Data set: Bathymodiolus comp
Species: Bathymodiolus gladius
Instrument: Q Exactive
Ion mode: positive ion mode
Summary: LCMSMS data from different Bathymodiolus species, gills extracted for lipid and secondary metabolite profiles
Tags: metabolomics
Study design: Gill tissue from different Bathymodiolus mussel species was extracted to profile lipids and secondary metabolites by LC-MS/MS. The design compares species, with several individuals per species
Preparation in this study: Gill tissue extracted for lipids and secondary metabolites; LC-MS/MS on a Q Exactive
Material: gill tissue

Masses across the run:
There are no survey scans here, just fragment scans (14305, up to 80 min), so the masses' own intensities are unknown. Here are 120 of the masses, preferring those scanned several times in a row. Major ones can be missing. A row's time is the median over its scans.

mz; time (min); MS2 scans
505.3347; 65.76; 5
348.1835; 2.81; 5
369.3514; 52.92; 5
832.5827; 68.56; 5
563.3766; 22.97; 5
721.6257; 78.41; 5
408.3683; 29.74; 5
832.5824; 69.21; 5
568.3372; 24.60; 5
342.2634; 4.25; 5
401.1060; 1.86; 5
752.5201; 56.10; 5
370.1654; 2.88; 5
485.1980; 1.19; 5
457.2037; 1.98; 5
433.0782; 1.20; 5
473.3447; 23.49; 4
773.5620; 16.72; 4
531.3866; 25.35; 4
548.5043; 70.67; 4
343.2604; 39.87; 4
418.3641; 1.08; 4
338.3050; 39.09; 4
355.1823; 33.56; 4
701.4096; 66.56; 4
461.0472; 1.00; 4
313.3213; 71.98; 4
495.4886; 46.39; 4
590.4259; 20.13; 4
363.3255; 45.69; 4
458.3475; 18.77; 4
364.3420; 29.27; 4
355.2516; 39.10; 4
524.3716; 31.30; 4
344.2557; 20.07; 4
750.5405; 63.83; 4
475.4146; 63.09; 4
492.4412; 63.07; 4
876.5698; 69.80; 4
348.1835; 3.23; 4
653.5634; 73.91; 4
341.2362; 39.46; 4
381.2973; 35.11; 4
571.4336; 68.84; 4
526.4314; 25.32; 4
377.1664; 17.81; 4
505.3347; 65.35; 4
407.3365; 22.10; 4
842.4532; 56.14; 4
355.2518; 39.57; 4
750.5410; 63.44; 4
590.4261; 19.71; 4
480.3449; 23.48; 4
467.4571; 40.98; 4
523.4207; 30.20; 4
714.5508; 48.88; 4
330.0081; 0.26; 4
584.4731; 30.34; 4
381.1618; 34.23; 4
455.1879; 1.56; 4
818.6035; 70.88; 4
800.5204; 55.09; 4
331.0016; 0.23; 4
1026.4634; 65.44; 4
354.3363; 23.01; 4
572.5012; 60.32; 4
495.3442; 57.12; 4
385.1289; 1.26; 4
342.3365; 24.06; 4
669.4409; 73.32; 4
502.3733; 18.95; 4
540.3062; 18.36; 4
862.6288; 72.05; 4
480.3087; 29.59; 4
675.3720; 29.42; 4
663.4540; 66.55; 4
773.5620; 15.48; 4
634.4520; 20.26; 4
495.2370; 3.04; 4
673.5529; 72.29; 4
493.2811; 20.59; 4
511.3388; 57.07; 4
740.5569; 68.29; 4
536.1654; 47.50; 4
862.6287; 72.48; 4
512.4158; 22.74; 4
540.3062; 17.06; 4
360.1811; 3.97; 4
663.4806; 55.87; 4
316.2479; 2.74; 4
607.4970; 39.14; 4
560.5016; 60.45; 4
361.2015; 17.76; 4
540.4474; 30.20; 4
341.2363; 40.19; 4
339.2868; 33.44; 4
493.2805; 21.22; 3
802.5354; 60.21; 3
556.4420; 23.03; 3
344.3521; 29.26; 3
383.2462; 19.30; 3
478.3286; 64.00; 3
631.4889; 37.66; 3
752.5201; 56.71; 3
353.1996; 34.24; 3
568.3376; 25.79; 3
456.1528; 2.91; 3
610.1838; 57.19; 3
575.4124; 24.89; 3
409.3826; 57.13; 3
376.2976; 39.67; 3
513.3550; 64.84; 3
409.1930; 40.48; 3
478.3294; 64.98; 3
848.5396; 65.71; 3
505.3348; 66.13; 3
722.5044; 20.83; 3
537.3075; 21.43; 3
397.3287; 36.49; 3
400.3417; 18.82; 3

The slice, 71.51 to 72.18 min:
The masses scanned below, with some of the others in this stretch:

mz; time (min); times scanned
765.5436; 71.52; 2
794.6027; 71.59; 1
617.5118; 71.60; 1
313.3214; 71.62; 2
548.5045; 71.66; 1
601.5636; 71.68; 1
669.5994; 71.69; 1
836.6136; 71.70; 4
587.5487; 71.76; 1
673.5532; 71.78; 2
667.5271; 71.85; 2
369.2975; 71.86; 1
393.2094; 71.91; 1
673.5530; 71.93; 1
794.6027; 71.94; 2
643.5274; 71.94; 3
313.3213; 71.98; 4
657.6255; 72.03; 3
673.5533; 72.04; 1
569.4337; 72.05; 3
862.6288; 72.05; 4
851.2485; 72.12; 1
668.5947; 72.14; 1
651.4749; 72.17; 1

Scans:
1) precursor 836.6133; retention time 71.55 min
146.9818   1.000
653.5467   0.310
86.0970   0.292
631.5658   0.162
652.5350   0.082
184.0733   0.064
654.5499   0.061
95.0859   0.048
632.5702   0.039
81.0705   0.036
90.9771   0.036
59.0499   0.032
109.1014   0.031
C46H88NNaO8P+; most likely C46H88NO8P as [M+Na]+. No structure assigned. (p = 0.88). Likely class: Glycerophospholipids.
Peaks:
631.5658: C39H76NaO4+
146.9818: C2H5NaO4P+
95.0859: C7H11+
86.0970: C5H12N+

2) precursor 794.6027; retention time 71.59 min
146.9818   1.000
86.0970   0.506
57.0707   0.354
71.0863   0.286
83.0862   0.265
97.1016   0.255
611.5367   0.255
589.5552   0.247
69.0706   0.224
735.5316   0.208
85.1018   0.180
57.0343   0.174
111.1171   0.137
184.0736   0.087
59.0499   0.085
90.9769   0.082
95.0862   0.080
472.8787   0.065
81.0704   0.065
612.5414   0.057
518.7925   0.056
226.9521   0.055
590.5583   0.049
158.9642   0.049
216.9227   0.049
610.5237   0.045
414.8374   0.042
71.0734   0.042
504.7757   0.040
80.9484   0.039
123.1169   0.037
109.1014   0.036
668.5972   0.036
Mass differences fit C3H9N to 735.5316. Fragments with one fitting formula: 111.1171 C8H15+, 97.1016 C7H13+, 95.0862 C7H11+, 86.0970 C5H12N+, 85.1018 C6H13+, 83.0862 C6H11+, 81.0704 C6H9+, 71.0863 C5H11+. No formula scored well. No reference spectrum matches.

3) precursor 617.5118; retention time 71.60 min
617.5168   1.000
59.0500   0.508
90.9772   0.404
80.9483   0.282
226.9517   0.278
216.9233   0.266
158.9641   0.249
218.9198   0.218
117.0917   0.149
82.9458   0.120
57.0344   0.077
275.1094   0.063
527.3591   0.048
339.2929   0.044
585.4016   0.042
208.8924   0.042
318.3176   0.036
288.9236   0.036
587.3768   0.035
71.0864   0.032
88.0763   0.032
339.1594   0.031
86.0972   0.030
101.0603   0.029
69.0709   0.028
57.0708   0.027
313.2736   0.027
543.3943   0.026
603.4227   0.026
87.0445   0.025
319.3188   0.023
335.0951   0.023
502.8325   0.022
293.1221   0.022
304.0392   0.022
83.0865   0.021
Reads as inorganic or metal-containing ion. (p = 0.80)

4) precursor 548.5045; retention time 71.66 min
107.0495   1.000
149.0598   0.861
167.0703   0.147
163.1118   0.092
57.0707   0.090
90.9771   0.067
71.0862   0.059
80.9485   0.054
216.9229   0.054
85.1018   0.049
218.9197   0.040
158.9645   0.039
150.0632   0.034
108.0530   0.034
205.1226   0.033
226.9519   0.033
Likely Irganox 1076, CCCCCCCCCCCCCCCCCCOC(=O)CCc1cc(C(C)(C)C)c(O)c(C(C)(C)C)c1 or a close isomer (C35H62O3, [M+NH4]+). (p = 0.83).
Peaks:
167.0703: C9H11O3+
163.1118: C11H15O+
149.0598: C9H9O2+
107.0495: C7H7O+
85.1018: C6H13+
71.0862: C5H11+
57.0707: C4H9+

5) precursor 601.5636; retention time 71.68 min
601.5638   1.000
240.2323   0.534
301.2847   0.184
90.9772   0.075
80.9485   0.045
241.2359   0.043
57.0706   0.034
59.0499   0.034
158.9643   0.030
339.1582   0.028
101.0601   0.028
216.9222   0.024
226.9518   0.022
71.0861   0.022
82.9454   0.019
Fragments with one fitting formula: 101.0601 C5H9O2+, 57.0706 C4H9+. No formula scored well. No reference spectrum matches.

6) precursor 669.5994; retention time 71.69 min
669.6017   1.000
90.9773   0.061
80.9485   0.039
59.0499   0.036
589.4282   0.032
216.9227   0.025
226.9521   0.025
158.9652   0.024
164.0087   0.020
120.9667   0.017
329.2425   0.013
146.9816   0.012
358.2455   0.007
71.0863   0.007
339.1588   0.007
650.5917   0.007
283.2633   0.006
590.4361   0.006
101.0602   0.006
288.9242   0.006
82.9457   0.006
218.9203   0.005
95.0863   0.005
Reads as inorganic or metal-containing ion. (p = 0.80)

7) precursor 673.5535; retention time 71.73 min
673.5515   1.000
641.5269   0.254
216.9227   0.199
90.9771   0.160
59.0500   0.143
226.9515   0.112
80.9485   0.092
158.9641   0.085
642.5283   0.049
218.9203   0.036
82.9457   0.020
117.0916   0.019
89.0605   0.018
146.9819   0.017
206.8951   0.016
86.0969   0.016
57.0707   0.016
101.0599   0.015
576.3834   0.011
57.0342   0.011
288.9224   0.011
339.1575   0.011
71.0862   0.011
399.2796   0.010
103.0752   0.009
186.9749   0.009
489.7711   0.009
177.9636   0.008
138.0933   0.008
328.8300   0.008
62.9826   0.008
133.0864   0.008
Reads as inorganic or metal-containing ion. (p = 0.80)

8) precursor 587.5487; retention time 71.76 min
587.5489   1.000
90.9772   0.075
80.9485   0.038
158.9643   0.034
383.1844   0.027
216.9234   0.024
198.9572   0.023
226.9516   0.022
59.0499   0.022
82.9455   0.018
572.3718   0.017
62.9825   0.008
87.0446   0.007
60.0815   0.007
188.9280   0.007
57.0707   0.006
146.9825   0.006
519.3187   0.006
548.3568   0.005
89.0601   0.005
Fragments with one fitting formula: 89.0601 C4H9O2+, 87.0446 C4H7O2+. No formula scored well. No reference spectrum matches.

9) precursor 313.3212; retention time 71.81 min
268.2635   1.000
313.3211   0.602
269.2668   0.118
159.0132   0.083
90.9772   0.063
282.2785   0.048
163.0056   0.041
C19H41N2O+; most likely C19H40N2O as [M+H]+. No structure assigned. (p = 0.89). Likely class: Fatty Acyls.
Candidates for C19H40N2O [M+H]+, with the chance of each:
52% N-[3-(dimethylamino)propyl]tetradecanamide, CCCCCCCCCCCCCC(=O)NCCCN(C)C
48% something else
Peaks:
313.3211: C19H41N2O+ (precursor)
268.2635: C17H34NO+ loss of C2H7N

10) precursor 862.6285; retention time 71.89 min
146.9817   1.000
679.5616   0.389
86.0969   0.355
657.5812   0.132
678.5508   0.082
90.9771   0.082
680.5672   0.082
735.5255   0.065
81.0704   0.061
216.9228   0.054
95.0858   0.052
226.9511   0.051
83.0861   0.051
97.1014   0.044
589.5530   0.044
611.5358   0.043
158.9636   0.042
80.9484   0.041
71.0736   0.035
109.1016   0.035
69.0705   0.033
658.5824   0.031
Best ion formula, uncertain: C48H90NNaO8P+. (p = 0.64).
Peaks:
657.5812: C41H78NaO4+
146.9817: C2H5NaO4P+
97.1014: C7H13+
95.0858: C7H11+
86.0969: C5H12N+
83.0861: C6H11+
81.0704: C6H9+

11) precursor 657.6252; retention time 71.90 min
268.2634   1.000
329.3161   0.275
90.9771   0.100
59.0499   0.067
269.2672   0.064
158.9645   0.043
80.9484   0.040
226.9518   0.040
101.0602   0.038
Best ion formula, uncertain: C38H81N4O4+. (p = 0.87).
Peaks:
59.0499: C3H7O+

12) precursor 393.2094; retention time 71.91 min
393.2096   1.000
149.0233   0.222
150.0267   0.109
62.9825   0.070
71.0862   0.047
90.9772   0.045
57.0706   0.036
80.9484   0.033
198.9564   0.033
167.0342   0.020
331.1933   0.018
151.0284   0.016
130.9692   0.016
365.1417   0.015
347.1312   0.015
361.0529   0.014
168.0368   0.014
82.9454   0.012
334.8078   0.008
Fragments with one fitting formula: 149.0233 C8H5O3+, 71.0862 C5H11+. Often a marker: 149.0233 (phthalate); isomers are possible. No formula scored well. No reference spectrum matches.

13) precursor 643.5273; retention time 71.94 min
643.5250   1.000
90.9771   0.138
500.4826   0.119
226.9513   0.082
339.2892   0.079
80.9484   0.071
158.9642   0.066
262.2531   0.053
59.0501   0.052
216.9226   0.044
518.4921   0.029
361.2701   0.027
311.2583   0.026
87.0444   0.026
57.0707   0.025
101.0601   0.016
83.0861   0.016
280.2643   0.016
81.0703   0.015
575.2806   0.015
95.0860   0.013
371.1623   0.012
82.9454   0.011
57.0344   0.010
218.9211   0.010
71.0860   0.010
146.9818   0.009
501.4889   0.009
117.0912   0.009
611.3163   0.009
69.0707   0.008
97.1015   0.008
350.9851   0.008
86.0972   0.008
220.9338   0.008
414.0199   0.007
Fragments with one fitting formula: 117.0912 C6H13O2+, 101.0601 C5H9O2+, 97.1015 C7H13+, 95.0860 C7H11+, 87.0444 C4H7O2+, 83.0861 C6H11+, 81.0703 C6H9+, 71.0860 C5H11+. No formula scored well. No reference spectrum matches.

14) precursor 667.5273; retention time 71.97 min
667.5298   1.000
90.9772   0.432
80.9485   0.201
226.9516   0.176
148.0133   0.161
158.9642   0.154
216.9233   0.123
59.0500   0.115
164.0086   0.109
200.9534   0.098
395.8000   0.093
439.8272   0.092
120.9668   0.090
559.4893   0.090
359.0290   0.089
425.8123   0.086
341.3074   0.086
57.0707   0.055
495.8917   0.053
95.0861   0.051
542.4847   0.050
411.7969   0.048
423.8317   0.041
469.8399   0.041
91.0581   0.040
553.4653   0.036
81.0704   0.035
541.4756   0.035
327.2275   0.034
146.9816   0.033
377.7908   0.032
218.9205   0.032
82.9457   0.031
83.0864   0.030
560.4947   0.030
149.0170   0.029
Fragments with one fitting formula: 95.0861 C7H11+, 81.0704 C6H9+. No formula scored well. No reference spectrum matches.

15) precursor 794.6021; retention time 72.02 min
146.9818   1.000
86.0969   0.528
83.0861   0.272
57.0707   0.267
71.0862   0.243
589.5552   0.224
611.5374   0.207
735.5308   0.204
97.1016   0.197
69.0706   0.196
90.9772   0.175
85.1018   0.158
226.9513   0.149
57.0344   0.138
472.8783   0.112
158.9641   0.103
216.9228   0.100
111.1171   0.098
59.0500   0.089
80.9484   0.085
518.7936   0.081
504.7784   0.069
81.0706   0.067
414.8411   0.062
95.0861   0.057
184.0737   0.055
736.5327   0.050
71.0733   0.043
Mass differences fit C3H9N to 735.5308. Fragments with one fitting formula: 111.1171 C8H15+, 97.1016 C7H13+, 95.0861 C7H11+, 86.0969 C5H12N+, 85.1018 C6H13+, 83.0861 C6H11+, 81.0706 C6H9+, 71.0862 C5H11+, 69.0706 C5H9+. No formula scored well. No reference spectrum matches.

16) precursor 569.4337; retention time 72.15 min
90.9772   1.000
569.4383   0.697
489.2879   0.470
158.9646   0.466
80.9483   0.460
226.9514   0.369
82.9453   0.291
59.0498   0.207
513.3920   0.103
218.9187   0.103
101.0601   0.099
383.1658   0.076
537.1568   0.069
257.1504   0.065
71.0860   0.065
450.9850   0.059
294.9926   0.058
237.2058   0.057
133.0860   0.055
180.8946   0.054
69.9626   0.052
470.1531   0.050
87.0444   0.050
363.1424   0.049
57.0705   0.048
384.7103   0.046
Fragments with one fitting formula: 133.0860 C6H13O3+, 101.0601 C5H9O2+, 71.0860 C5H11+, 59.0498 C3H7O+. No formula scored well. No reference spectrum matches.

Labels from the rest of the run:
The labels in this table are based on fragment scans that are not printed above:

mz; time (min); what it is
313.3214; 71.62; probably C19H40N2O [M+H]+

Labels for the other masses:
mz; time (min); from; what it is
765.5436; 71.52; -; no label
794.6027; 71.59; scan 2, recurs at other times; no label (perhaps background, or a peak's tail)
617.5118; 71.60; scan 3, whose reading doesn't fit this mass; no label
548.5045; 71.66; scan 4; likely Irganox 1076 or an isomer, C35H62O3 [M+NH4]+, usually a lab contaminant
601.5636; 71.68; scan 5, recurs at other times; no label (perhaps background, or a peak's tail)
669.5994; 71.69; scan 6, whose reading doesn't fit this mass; no label
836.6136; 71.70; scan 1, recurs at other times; probably C46H88NO8P [M+Na]+ (perhaps background, or a peak's tail)
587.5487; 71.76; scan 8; no label
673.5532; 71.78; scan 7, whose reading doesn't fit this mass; no label
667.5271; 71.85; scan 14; no label
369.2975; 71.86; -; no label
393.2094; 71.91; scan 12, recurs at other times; no label (perhaps background, or a peak's tail)
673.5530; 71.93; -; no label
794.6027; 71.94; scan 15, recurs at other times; no label (perhaps background, or a peak's tail)
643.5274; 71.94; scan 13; no label
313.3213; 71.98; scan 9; probably C19H40N2O [M+H]+
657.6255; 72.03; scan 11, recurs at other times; tentatively C38H81N4O4+ (perhaps background, or a peak's tail)
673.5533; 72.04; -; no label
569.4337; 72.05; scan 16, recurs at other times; no label (perhaps background, or a peak's tail)
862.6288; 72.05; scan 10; tentatively C48H90NNaO8P+
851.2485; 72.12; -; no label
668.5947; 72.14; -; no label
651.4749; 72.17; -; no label